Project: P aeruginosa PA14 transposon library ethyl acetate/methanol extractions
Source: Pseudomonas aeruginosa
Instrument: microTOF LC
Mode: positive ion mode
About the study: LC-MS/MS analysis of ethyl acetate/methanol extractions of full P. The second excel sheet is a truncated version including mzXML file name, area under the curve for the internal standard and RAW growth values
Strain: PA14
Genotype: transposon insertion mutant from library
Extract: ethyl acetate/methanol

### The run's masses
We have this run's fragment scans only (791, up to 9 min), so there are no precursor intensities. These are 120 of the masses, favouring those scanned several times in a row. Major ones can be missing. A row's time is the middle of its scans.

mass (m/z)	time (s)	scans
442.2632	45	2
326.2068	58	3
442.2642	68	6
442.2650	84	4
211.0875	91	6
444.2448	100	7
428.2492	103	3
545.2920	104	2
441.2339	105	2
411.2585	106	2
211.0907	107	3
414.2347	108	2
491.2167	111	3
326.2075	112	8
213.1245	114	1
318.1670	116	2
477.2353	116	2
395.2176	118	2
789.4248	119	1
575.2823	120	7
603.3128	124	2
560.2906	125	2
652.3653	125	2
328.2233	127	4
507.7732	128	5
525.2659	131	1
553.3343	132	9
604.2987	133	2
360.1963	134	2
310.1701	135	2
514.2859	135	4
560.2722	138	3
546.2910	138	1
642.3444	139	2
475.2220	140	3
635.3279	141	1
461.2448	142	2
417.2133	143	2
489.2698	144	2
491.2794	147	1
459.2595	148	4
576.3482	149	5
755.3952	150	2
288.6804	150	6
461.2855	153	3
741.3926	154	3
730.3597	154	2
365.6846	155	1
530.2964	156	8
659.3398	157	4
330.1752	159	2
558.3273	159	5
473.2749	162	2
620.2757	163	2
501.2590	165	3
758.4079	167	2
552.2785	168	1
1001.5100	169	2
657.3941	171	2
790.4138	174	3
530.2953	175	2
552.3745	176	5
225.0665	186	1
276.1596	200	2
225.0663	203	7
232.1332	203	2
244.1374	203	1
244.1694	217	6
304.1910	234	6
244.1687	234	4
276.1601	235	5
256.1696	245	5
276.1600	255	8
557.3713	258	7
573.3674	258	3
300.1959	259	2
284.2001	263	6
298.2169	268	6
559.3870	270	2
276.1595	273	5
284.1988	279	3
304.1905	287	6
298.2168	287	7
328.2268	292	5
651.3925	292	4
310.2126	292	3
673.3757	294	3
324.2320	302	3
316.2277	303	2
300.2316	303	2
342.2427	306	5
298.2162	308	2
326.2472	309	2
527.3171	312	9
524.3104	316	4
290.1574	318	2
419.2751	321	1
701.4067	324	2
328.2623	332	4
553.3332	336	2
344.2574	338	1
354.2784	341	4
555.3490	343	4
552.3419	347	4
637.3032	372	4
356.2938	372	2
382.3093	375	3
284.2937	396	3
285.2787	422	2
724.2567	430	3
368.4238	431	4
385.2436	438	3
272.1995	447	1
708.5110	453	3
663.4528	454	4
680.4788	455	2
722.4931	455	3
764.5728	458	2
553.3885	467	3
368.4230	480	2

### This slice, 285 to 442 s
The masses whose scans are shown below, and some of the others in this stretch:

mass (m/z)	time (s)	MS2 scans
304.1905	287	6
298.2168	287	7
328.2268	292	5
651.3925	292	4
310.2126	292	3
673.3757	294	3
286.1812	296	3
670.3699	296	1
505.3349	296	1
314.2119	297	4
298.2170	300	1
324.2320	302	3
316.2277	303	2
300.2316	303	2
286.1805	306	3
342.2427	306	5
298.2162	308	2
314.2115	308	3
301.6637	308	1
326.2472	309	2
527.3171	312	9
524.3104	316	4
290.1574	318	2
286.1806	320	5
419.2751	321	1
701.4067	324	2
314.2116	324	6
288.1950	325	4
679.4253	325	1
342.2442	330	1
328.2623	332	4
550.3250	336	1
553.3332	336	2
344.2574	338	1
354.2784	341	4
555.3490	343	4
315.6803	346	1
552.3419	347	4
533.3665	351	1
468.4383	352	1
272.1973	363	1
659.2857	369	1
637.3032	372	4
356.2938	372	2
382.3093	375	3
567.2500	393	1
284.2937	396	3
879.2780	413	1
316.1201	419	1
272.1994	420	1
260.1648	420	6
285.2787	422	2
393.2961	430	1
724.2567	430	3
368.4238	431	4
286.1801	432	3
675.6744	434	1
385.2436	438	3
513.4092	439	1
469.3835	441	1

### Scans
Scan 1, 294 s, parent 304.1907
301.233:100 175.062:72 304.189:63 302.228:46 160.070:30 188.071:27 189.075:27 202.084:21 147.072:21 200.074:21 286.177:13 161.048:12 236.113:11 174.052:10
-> Best ion formula, uncertain: C18H26NO3+. Much of the strong signal is not assigned to this ion.

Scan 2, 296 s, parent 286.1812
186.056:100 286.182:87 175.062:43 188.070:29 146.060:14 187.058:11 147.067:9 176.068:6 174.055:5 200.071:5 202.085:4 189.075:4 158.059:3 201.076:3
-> Reads as calcium adduct ion (CaC15H29NNa+). Estimated probability 0.79.

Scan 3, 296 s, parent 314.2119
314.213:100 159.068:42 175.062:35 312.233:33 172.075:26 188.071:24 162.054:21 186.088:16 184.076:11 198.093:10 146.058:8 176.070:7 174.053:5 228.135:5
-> C20H28NO2+; most likely C20H27NO2 as [M+H]+. No structure assigned. Estimated probability 0.70.
Candidates for C20H27NO2 [M+H]+, with the chance of each:
  1-hydroxy-2-[(Z)-undec-4-enyl]quinolin-4-one, CCCCCCC=CCCCc1cc(=O)c2ccccc2n1O, p=0.07
  1-methoxy-3-methyl-2-[(E)-non-2-enyl]quinolin-4-one, CCCCCCC=CCc1c(C)c(=O)c2ccccc2n1OC, p=0.05
  not listed, p=0.88
Peak formulas, by exact mass:
  162.054 C9H8NO2+ (loss of C11H20)
  172.075 C11H10NO+ (loss of C9H18O)
  176.070 C10H10NO2+ (loss of C10H18)
  184.076 C12H10NO+ (loss of C8H18O)
  188.071 C11H10NO2+ (loss of C9H18)
  198.093 C13H12NO+ (loss of C7H16O)
  314.213 C20H28NO2+ precursor

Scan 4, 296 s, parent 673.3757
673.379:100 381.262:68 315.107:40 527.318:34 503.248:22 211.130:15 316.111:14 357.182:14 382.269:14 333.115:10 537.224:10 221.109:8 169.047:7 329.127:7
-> [M+Na]+ of C32H58O13; a weak lead is Rha-Rha-C10-C10, CCCCCCCC(CC(=O)O)OC(=O)CC(CCCCCCC)OC1OC(C)C(O)C(O)C1OC1OC(C)C(O)C(O)C1O or something close to it. Estimated probability 0.61. Likely class: Fatty Acyls.
Peak formulas, by exact mass:
  211.130 C10H20NaO3+
  527.318 C26H48NaO9+ (loss of C6H10O4)
  673.379 C32H58NaO13+ precursor

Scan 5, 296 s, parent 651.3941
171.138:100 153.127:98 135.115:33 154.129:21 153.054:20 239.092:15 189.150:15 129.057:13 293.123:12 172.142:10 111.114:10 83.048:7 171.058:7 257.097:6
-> Elutes with scan 4, and the two masses fit one molecule, C32H58O13, as [M+Na]+ there and [M+H]+ here. [M+H]+ of C32H58O13; a weak lead is Rha-Rha-C10-C10, CCCCCCCC(CC(=O)O)OC(=O)CC(CCCCCCC)OC1OC(C)C(O)C(O)C1OC1OC(C)C(O)C(O)C1O or something close to it. Estimated probability 0.60. Likely class: Fatty Acyls.
Peak formulas, by exact mass:
  83.048 C5H7O+
  135.115 C10H15+
  153.054 C8H9O3+
  153.127 C10H17O+
  171.138 C10H19O2+
  189.150 C10H21O3+
  239.092 C12H15O5+
  257.097 C19H13O+
  293.123 C12H21O8+

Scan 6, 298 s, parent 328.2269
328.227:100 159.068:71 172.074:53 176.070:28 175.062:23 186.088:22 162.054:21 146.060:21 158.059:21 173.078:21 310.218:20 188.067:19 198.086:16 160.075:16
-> Best ion formula, uncertain: C21H30NO2+. A better scan would help confirm this. Estimated probability 0.68.
Peak formulas, by exact mass:
  146.060 C9H8NO+ (loss of C12H22O)
  158.059 C10H8NO+ (loss of C11H22O)
  160.075 C10H10NO+ (loss of C11H20O)
  162.054 C9H8NO2+ (loss of C12H22)
  172.074 C11H10NO+ (loss of C10H20O)
  176.070 C10H10NO2+ (loss of C11H20)
  310.218 C21H28NO+ (loss of H2O)
  328.227 C21H30NO2+ precursor

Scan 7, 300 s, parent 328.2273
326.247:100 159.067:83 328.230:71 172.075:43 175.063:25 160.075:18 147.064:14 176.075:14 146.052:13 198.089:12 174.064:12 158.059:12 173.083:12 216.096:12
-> C21H30NO2+; most likely C21H29NO2 as [M+H]+. No structure assigned. Estimated probability 0.77.
Candidates for C21H29NO2 [M+H]+, with the chance of each:
  1-hydroxy-3-methyl-2-[(E)-undec-2-enyl]quinolin-4-one, CCCCCCCCC=CCc1c(C)c(=O)c2ccccc2n1O, p=0.12
  CCCCCCC=CCCCCc1cc(O)c2ccccc2[n+]1[O-] (in silico), p=0.10
  not listed, p=0.78
Peak formulas, by exact mass:
  158.059 C10H8NO+ (loss of C11H22O)
  160.075 C10H10NO+ (loss of C11H20O)
  172.075 C11H10NO+ (loss of C10H20O)
  198.089 C13H12NO+ (loss of C8H18O)
  328.230 C21H30NO2+ precursor

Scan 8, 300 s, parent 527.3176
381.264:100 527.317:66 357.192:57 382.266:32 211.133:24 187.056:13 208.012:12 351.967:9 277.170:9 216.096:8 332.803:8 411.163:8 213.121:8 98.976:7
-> [M+Na]+ of C26H48O9; a weak lead is Rha-C10-C10, CCCCCCCC(CC(=O)O)OC(=O)CC(CCCCCCC)OC1OC(C)C(O)C(O)C1O or something close to it. Estimated probability 0.51.
Peak formulas, by exact mass:
  211.133 C12H19O3+
  527.317 C26H48NaO9+ precursor

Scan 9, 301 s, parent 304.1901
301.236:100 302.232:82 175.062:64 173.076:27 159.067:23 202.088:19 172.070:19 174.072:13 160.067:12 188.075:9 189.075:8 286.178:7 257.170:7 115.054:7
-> Composition C18H26NO3+; not identified further. A better scan would help confirm this. Much of the strong signal is not assigned to this ion.

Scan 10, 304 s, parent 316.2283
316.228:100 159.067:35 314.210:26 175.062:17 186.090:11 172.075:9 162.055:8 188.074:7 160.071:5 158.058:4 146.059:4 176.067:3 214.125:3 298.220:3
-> C20H30NO2+; most likely C20H29NO2 as [M+H]+. No structure assigned. Estimated probability 0.70.
Peak formulas, by exact mass:
  146.059 C9H8NO+ (loss of C11H22O)
  158.058 C10H8NO+ (loss of C10H22O)
  162.055 C9H8NO2+ (loss of C11H22)
  172.075 C11H10NO+ (loss of C9H20O)
  186.090 C12H12NO+ (loss of C8H18O)
  214.125 C14H16NO+ (loss of C6H14O)
  298.220 C20H28NO+ (loss of H2O)
  316.228 C20H30NO2+ precursor

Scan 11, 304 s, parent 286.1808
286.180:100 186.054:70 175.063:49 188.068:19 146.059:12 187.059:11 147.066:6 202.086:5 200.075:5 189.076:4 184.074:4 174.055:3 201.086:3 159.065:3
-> Reads as calcium adduct ion (CaC15H29NNa+). Estimated probability 0.79.

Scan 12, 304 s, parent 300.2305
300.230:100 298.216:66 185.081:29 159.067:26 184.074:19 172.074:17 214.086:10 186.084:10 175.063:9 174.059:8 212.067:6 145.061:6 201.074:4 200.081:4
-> Composition C20H30NO+; not identified further.

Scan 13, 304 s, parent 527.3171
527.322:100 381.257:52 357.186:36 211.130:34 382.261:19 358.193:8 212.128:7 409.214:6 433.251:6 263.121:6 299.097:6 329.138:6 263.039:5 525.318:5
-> Likely Rha-C10-C10, CCCCCCCC(CC(=O)O)OC(=O)CC(CCCCCCC)OC1OC(C)C(O)C(O)C1O or a close isomer (C26H48O9, [M+Na]+). Estimated probability 0.79.
Peak formulas, by exact mass:
  211.130 C10H20NaO3+
  357.186 C16H30NaO7+ (loss of C10H18O2)
  381.257 C20H38NaO5+ (loss of C6H10O4)

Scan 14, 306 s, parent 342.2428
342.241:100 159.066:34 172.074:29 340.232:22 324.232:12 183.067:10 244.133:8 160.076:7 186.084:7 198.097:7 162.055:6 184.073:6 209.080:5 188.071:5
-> C22H32NO2+; most likely C22H31NO2 as [M+H]+. No structure assigned.

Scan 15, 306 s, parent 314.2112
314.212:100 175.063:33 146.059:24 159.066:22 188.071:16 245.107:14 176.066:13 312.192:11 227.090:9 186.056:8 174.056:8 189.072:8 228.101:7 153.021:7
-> C20H28NO2+; most likely C20H27NO2 as [M+H]+. No structure assigned.

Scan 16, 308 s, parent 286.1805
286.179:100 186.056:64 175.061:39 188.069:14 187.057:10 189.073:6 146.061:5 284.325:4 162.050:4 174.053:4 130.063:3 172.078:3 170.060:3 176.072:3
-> Best ion formula, uncertain: C18H24NO2+. Estimated probability 0.61.
Candidates for C18H23NO2 [M+H]+, with the chance of each:
  1-hydroxy-2-(non-1-en-1-yl)quinolin-4-one, CCCCCCCC=Cc1cc(=O)c2ccccc2n1O, p=0.21
  3-(3-cyclohexylpropyl)-4-hydroxy-1H-quinolin-2-one, O=c1[nH]c2ccccc2c(O)c1CCCC1CCCCC1, p=0.06
  1-hydroxy-2-[(E)-non-2-enyl]quinolin-4-one, CCCCCCC=CCc1cc(=O)c2ccccc2n1O, p=0.04
  not listed, p=0.69
Peak formulas, by exact mass:
  146.061 C9H8NO+ (loss of C9H16O)
  170.060 C11H8NO+ (loss of C7H16O)
  172.078 C11H10NO+ (loss of C7H14O)
  174.053 C10H8NO2+ (loss of C8H16)
  176.072 C10H10NO2+ (loss of C8H14)
  186.056 C11H8NO2+ (loss of C7H16)
  188.069 C11H10NO2+ (loss of C7H14)
  286.179 C18H24NO2+ precursor

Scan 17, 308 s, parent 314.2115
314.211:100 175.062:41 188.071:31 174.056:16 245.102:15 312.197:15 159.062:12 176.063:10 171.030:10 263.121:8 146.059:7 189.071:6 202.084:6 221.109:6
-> Best ion formula, uncertain: C20H28NO2+.

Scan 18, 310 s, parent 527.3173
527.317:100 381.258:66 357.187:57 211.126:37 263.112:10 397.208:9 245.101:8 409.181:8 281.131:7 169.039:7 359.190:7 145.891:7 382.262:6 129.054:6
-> Likely Rha-C10-C10, CCCCCCCC(CC(=O)O)OC(=O)CC(CCCCCCC)OC1OC(C)C(O)C(O)C1O or a close isomer (C26H48O9, [M+Na]+). Estimated probability 0.79.
Peak formulas, by exact mass:
  381.258 C20H38NaO5+ (loss of C6H10O4)
  527.317 C26H48NaO9+ precursor

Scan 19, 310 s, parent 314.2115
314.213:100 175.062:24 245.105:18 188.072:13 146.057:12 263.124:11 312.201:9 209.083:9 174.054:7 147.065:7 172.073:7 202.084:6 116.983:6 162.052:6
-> Best ion formula, uncertain: C20H28NO2+.

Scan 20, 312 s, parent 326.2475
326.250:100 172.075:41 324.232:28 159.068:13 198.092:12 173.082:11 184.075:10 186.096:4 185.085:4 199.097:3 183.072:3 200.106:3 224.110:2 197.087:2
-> C22H32NO+; most likely C22H31NO as [M+H]+. No structure assigned. Estimated probability 0.94. Likely class: Quinolines and derivatives.
Peak formulas, by exact mass:
  172.075 C11H10NO+ (loss of C11H22)
  184.075 C12H10NO+ (loss of C10H22)
  198.092 C13H12NO+ (loss of C9H20)
  200.106 C13H14NO+ (loss of C9H18)
  326.250 C22H32NO+ precursor

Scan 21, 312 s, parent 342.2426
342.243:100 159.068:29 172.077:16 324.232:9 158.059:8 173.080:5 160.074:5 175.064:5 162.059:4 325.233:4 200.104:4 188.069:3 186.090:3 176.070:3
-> C22H32NO2+; most likely C22H31NO2 as [M+H]+. No structure assigned. Estimated probability 0.94. Likely class: Quinolines and derivatives.
Peak formulas, by exact mass:
  158.059 C10H8NO+ (loss of C12H24O)
  160.074 C10H10NO+ (loss of C12H22O)
  172.077 C11H10NO+ (loss of C11H22O)
  176.070 C10H10NO2+ (loss of C12H22)
  186.090 C12H12NO+ (loss of C10H20O)
  188.069 C11H10NO2+ (loss of C11H22)
  324.232 C22H30NO+ (loss of H2O)
  342.243 C22H32NO2+ precursor

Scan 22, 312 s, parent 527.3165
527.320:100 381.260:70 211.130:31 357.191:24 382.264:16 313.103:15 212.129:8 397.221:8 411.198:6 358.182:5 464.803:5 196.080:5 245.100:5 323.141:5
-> [M+Na]+ of C26H48O9; a weak lead is Rha-C10-C10, CCCCCCCC(CC(=O)O)OC(=O)CC(CCCCCCC)OC1OC(C)C(O)C(O)C1O or something close to it. A better scan would help confirm this. Estimated probability 0.62.
Peak formulas, by exact mass:
  211.130 C10H20NaO3+
  381.260 C20H38NaO5+ (loss of C6H10O4)
  397.221 C19H34NaO7+ (loss of C7H14O2)
  411.198 C19H32NaO8+ (loss of C7H16O)
  527.320 C26H48NaO9+ precursor

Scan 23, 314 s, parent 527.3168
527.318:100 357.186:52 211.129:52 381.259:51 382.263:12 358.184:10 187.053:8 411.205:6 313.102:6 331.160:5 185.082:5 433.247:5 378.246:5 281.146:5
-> [M+Na]+ of C26H48O9; a weak lead is Rha-C10-C10, CCCCCCCC(CC(=O)O)OC(=O)CC(CCCCCCC)OC1OC(C)C(O)C(O)C1O or something close to it. A better scan would help confirm this. Estimated probability 0.63.
Peak formulas, by exact mass:
  185.082 C9H13O4+
  211.129 C10H20NaO3+
  357.186 C16H30NaO7+ (loss of C10H18O2)
  381.259 C20H38NaO5+ (loss of C6H10O4)
  433.247 C21H37O9+ (loss of C5H11Na)
  527.318 C26H48NaO9+ precursor

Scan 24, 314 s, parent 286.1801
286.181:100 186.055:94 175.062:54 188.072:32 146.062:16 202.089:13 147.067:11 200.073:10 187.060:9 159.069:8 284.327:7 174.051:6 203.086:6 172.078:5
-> Reads as calcium adduct ion (CaC15H29NNa+). Estimated probability 0.79.

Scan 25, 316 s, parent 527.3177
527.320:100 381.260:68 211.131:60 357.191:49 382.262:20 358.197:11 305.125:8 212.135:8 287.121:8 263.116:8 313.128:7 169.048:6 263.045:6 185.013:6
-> Likely Rha-C10-C10, CCCCCCCC(CC(=O)O)OC(=O)CC(CCCCCCC)OC1OC(C)C(O)C(O)C1O or a close isomer (C26H48O9, [M+Na]+). Estimated probability 0.71. Likely class: Fatty Acyls.
Peak formulas, by exact mass:
  305.125 C13H21O8+
  313.128 C13H22NaO7+
  381.260 C20H38NaO5+ (loss of C6H10O4)
  527.320 C26H48NaO9+ precursor

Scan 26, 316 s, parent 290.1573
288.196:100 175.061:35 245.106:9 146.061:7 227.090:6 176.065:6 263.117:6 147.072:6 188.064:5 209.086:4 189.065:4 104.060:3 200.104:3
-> Reads as calcium adduct ion (CaC13H29NOCl+). Estimated probability 0.60.

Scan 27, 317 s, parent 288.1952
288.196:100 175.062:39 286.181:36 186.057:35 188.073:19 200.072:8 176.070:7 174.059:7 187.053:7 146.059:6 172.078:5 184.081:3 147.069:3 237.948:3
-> Composition C18H26NO2+; not identified further.

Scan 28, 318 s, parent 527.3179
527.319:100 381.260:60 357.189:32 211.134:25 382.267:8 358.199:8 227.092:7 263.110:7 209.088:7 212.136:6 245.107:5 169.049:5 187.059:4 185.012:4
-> Likely Rha-C10-C10, CCCCCCCC(CC(=O)O)OC(=O)CC(CCCCCCC)OC1OC(C)C(O)C(O)C1O or a close isomer (C26H48O9, [M+Na]+). Estimated probability 0.77.
Peak formulas, by exact mass:
  211.134 C12H19O3+
  227.092 C11H15O5+
  381.260 C20H38NaO5+ (loss of C6H10O4)
  527.319 C26H48NaO9+ precursor

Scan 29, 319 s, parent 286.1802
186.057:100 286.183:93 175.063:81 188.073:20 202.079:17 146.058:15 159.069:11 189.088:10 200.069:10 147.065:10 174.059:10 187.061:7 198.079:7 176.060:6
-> C18H24NO2+; most likely C18H23NO2 as [M+H]+. No structure assigned.

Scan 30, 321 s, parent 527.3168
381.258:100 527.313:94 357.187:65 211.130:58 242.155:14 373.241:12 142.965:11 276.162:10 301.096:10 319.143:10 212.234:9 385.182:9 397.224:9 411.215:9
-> [M+Na]+ of C26H48O9; a weak lead is Rha-C10-C10, CCCCCCCC(CC(=O)O)OC(=O)CC(CCCCCCC)OC1OC(C)C(O)C(O)C1O or something close to it. Estimated probability 0.60.
Peak formulas, by exact mass:
  211.130 C10H20NaO3+
  373.241 C23H33O4+
  381.258 C20H38NaO5+ (loss of C6H10O4)
  385.182 C17H30NaO8+ (loss of C9H18O)
  397.224 C19H34NaO7+ (loss of C7H14O2)
  527.313 C26H48NaO9+ precursor

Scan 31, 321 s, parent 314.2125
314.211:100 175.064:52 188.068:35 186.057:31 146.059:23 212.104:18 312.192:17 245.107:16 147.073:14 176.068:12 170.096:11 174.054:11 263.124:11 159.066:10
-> Best ion formula, uncertain: C20H28NO2+.

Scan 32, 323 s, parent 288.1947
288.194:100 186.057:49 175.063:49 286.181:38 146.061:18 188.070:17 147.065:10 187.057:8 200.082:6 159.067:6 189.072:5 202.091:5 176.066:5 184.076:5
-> Composition C18H26NO2+; not identified further.

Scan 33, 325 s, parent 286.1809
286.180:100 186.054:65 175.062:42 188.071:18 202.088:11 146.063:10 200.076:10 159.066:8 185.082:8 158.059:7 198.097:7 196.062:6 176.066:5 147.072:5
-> C18H24NO2+; most likely C18H23NO2 as [M+H]+. No structure assigned. Estimated probability 0.92. Likely class: Quinolines and derivatives.
Peak formulas, by exact mass:
  158.059 C10H8NO+ (loss of C8H16O)
  186.054 C11H8NO2+ (loss of C7H16)
  188.071 C11H10NO2+ (loss of C7H14)
  202.088 C12H12NO2+ (loss of C6H12)
  286.180 C18H24NO2+ precursor

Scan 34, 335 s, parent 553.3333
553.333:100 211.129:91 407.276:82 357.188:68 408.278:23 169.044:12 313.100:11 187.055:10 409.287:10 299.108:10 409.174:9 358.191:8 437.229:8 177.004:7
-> C28H50NaO9+; most likely C28H50O9 as [M+Na]+. No structure assigned. Estimated probability 0.93. Likely class: Fatty Acyls.
Candidates for C28H50O9 [M+Na]+, with the chance of each:
  CCCCCCC=CCC(CC(=O)OC(CCCCCCC)CC(=O)O)OC1OC(C)C(O)C(O)C1O, p=0.12
  CCCCCCCC=CC(CC(=O)O)OC(=O)CC(CCCCCCC)OC1OC(C)C(O)C(O)C1O (in silico), p=0.11
  not listed, p=0.77
Peak formulas, by exact mass:
  177.004 C5H5O7+
  211.129 C10H20NaO3+
  407.276 C22H40NaO5+ (loss of C6H10O4)
  553.333 C28H50NaO9+ precursor

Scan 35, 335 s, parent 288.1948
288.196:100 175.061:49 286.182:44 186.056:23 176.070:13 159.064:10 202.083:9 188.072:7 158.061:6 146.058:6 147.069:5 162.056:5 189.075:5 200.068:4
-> Composition C18H26NO2+; not identified further. Estimated probability 1.00. Likely class: Quinolines and derivatives.
Peak formulas, by exact mass:
  146.058 C9H8NO+ (loss of C9H18O)
  158.061 C10H8NO+ (loss of C8H18O)
  162.056 C9H8NO2+ (loss of C9H18)
  176.070 C10H10NO2+ (loss of C8H16)
  188.072 C11H10NO2+ (loss of C7H16)
  288.196 C18H26NO2+ precursor

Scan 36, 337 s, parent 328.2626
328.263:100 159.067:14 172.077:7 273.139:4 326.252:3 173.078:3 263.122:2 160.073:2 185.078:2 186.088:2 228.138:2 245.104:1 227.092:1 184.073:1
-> Composition C22H34NO+; not identified further. Estimated probability 0.94.
Candidates for C22H33NO [M+H]+, with the chance of each:
  2-Tridecyl-1H-quinolin-4-one, CCCCCCCCCCCCCc1cc(=O)c2ccccc2[nH]1, p=0.20
  not listed, p=0.80
Peak formulas, by exact mass:
  172.077 C11H10NO+ (loss of C11H24)
  228.138 C15H18NO+ (loss of C7H16)
  328.263 C22H34NO+ precursor

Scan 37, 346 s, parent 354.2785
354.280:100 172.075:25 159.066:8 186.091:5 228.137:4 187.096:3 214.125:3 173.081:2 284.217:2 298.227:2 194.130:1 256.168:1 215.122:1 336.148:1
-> C24H36NO+; most likely C24H35NO as [M+H]+. No structure assigned. Estimated probability 0.94. Likely class: Quinolines and derivatives.
Candidates for C24H35NO [M+H]+, with the chance of each:
  CCCCCCCCC=CCCCCCc1cc(=O)c2ccccc2[nH]1 (in silico), p=0.12
  not listed, p=0.88
Peak formulas, by exact mass:
  172.075 C11H10NO+ (loss of C13H26)
  186.091 C12H12NO+ (loss of C12H24)
  228.137 C15H18NO+ (loss of C9H18)
  256.168 C17H22NO+ (loss of C7H14)
  354.280 C24H36NO+ precursor

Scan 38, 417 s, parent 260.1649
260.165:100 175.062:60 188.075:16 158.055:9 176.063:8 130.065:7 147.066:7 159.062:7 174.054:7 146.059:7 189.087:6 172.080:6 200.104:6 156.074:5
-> C16H22NO2+; most likely C16H21NO2 as [M+H]+. No structure assigned. Estimated probability 0.98. Likely class: Quinolines and derivatives.
Candidates for C16H21NO2 [M+H]+, with the chance of each:
  2-heptyl-3-hydroxy-4(1H)-Quinolone, CCCCCCCc1nc2ccccc2c(O)c1O, p=0.32
  not listed, p=0.68
Peak formulas, by exact mass:
  130.065 C9H8N+ (loss of C7H14O2)
  146.059 C9H8NO+ (loss of C7H14O)
  174.054 C10H8NO2+ (loss of C6H14)
  260.165 C16H22NO2+ precursor

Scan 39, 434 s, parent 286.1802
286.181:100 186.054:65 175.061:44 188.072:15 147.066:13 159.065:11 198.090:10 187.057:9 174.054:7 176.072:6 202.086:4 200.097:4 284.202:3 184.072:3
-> C18H24NO2+; most likely C18H23NO2 as [M+H]+. No structure assigned. Estimated probability 0.92.
Peak formulas, by exact mass:
  174.054 C10H8NO2+ (loss of C8H16)
  176.072 C10H10NO2+ (loss of C8H14)
  186.054 C11H8NO2+ (loss of C7H16)
  188.072 C11H10NO2+ (loss of C7H14)
  198.090 C13H12NO+ (loss of C5H12O)
  202.086 C12H12NO2+ (loss of C6H12)
  286.181 C18H24NO2+ precursor

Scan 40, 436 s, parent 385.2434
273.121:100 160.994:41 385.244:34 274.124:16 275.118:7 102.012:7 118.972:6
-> C19H37N4S2+; most likely C19H36N4S2 as [M+H]+. No structure assigned. Estimated probability 0.98.
Candidates for C19H36N4S2 [M+H]+, with the chance of each:
  4,6-bis(octylsulfanyl)-1,3,5-triazin-2-amine, CCCCCCCCSc1nc(N)nc(SCCCCCCCC)n1, p=0.37
  6-(dioctylamino)-1H-1,3,5-triazine-2,4-dithione, CCCCCCCCN(CCCCCCCC)c1nc(=S)[nH]c(=S)[nH]1, p=0.11
  6-[bis(2-ethylhexyl)amino]-1H-1,3,5-triazine-2,4-dithione, CCCCC(CC)CN(CC(CC)CCCC)c1nc(=S)[nH]c(=S)[nH]1, p=0.08
  CCCCC(CC)CSc1nc(N)nc(SCC(CC)CCCC)n1 (in silico), p=0.06
  not listed, p=0.38
Peak formulas, by exact mass:
  118.972 C2H3N2S2+
  273.121 C11H21N4S2+ (loss of C8H16)
  385.244 C19H37N4S2+ precursor

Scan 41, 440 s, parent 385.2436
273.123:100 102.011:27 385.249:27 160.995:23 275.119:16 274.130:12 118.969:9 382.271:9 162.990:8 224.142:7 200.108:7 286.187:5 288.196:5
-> C19H37N4S2+; most likely C19H36N4S2 as [M+H]+. No structure assigned. Estimated probability 0.95.
Candidates for C19H36N4S2 [M+H]+, with the chance of each:
  4,6-bis(octylsulfanyl)-1,3,5-triazin-2-amine, CCCCCCCCSc1nc(N)nc(SCCCCCCCC)n1, p=0.37
  6-(dioctylamino)-1H-1,3,5-triazine-2,4-dithione, CCCCCCCCN(CCCCCCCC)c1nc(=S)[nH]c(=S)[nH]1, p=0.11
  6-[bis(2-ethylhexyl)amino]-1H-1,3,5-triazine-2,4-dithione, CCCCC(CC)CN(CC(CC)CCCC)c1nc(=S)[nH]c(=S)[nH]1, p=0.08
  CCCCC(CC)CSc1nc(N)nc(SCC(CC)CCCC)n1 (in silico), p=0.06
  not listed, p=0.38
Peak formulas, by exact mass:
  273.123 C11H21N4S2+ (loss of C8H16)
  385.249 C19H37N4S2+ precursor

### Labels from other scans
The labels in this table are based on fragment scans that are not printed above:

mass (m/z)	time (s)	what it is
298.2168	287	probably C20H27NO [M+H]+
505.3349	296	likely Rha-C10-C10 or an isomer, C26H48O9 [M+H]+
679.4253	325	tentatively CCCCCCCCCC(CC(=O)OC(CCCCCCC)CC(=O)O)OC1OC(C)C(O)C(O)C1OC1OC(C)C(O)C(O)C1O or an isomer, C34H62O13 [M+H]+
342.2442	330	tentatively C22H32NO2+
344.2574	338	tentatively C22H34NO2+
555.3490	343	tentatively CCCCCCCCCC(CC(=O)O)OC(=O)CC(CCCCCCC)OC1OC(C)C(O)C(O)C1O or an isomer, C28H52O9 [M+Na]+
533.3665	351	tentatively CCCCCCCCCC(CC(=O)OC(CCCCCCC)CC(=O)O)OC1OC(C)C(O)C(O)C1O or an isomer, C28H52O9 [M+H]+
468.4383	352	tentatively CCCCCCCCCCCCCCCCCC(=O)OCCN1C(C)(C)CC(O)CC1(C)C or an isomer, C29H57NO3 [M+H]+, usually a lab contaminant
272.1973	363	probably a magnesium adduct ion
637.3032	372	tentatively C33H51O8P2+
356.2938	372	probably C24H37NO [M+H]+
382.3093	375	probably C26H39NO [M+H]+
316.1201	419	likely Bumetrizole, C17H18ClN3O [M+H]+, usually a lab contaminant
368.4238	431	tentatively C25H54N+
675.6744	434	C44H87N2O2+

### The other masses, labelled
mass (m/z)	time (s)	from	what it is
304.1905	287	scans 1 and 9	tentatively C18H26NO3+ (the spectrum may be mixed)
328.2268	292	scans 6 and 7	probably C21H29NO2 [M+H]+
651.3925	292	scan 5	tentatively Rha-Rha-C10-C10 or an isomer, C32H58O13 [M+H]+
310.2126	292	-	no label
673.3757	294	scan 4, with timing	probably [M+Na]+ of the molecule that gives 651.3925 (tentatively Rha-Rha-C10-C10 or an isomer)
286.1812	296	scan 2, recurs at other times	probably a calcium adduct ion (perhaps background, or a peak's tail)
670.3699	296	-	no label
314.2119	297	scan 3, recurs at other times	probably C20H27NO2 [M+H]+ (perhaps background, or a peak's tail)
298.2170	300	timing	probably [M+H-H2O]+ of the molecule that gives 316.2277 (C20H29NO2)
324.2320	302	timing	probably [M+H-H2O]+ of the molecule that gives 342.2427 (C22H31NO2)
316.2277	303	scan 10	probably C20H29NO2 [M+H]+
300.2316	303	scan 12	probably C20H30NO+
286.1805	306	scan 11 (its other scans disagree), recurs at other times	probably a calcium adduct ion (perhaps background, or a peak's tail)
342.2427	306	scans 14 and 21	probably C22H31NO2 [M+H]+
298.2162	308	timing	probably [M+H-H2O]+ of the molecule that gives 316.2277 (C20H29NO2)
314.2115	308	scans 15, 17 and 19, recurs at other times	probably C20H27NO2 [M+H]+ (perhaps background, or a peak's tail)
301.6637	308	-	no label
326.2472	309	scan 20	probably C22H31NO [M+H]+
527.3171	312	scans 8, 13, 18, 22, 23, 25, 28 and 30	likely Rha-C10-C10 or an isomer, C26H48O9 [M+Na]+
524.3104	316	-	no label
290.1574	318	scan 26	probably a calcium adduct ion
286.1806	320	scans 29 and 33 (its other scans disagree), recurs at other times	probably C18H23NO2 [M+H]+ (perhaps background, or a peak's tail)
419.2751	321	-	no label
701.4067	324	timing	probably [M+Na]+ of the molecule that gives 679.4253 (C34H62O13)
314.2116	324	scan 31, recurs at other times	tentatively C20H28NO2+ (perhaps background, or a peak's tail)
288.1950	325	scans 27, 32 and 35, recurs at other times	probably C18H26NO2+ (perhaps background, or a peak's tail)
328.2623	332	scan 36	C22H34NO+
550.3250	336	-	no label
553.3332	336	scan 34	probably C28H50O9 [M+Na]+
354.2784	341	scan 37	probably C24H35NO [M+H]+
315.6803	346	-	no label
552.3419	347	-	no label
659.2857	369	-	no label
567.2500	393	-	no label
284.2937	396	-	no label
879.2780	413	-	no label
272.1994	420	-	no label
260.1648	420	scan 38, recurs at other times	probably C16H21NO2 [M+H]+ (perhaps background, or a peak's tail)
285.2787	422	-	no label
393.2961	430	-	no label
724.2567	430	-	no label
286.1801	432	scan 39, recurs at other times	probably C18H23NO2 [M+H]+ (perhaps background, or a peak's tail)
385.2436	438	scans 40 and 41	probably C19H36N4S2 [M+H]+
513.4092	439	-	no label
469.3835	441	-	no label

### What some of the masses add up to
- At 292 s, 2 masses probably come from one molecule, tentatively Rha-Rha-C10-C10 or an isomer (C32H58O13): 651.3925 [M+H]+ and 673.3757 [M+Na]+.
- At 303 s, 3 masses probably come from one molecule, C20H29NO2: 316.2277 [M+H]+, 298.2162 [M+H-H2O]+ and 298.2170 [M+H-H2O]+.
- At 306 s, 2 masses probably come from one molecule, C22H31NO2: 342.2427 [M+H]+ and 324.2320 [M+H-H2O]+.
- At 325 s, 2 masses probably come from one molecule, tentatively CCCCCCCCCC(CC(=O)OC(CCCCCCC)CC(=O)O)OC1OC(C)C(O)C(O)C1OC1OC(C)C(O)C(O)C1O or an isomer (C34H62O13): 679.4253 [M+H]+ and 701.4067 [M+Na]+.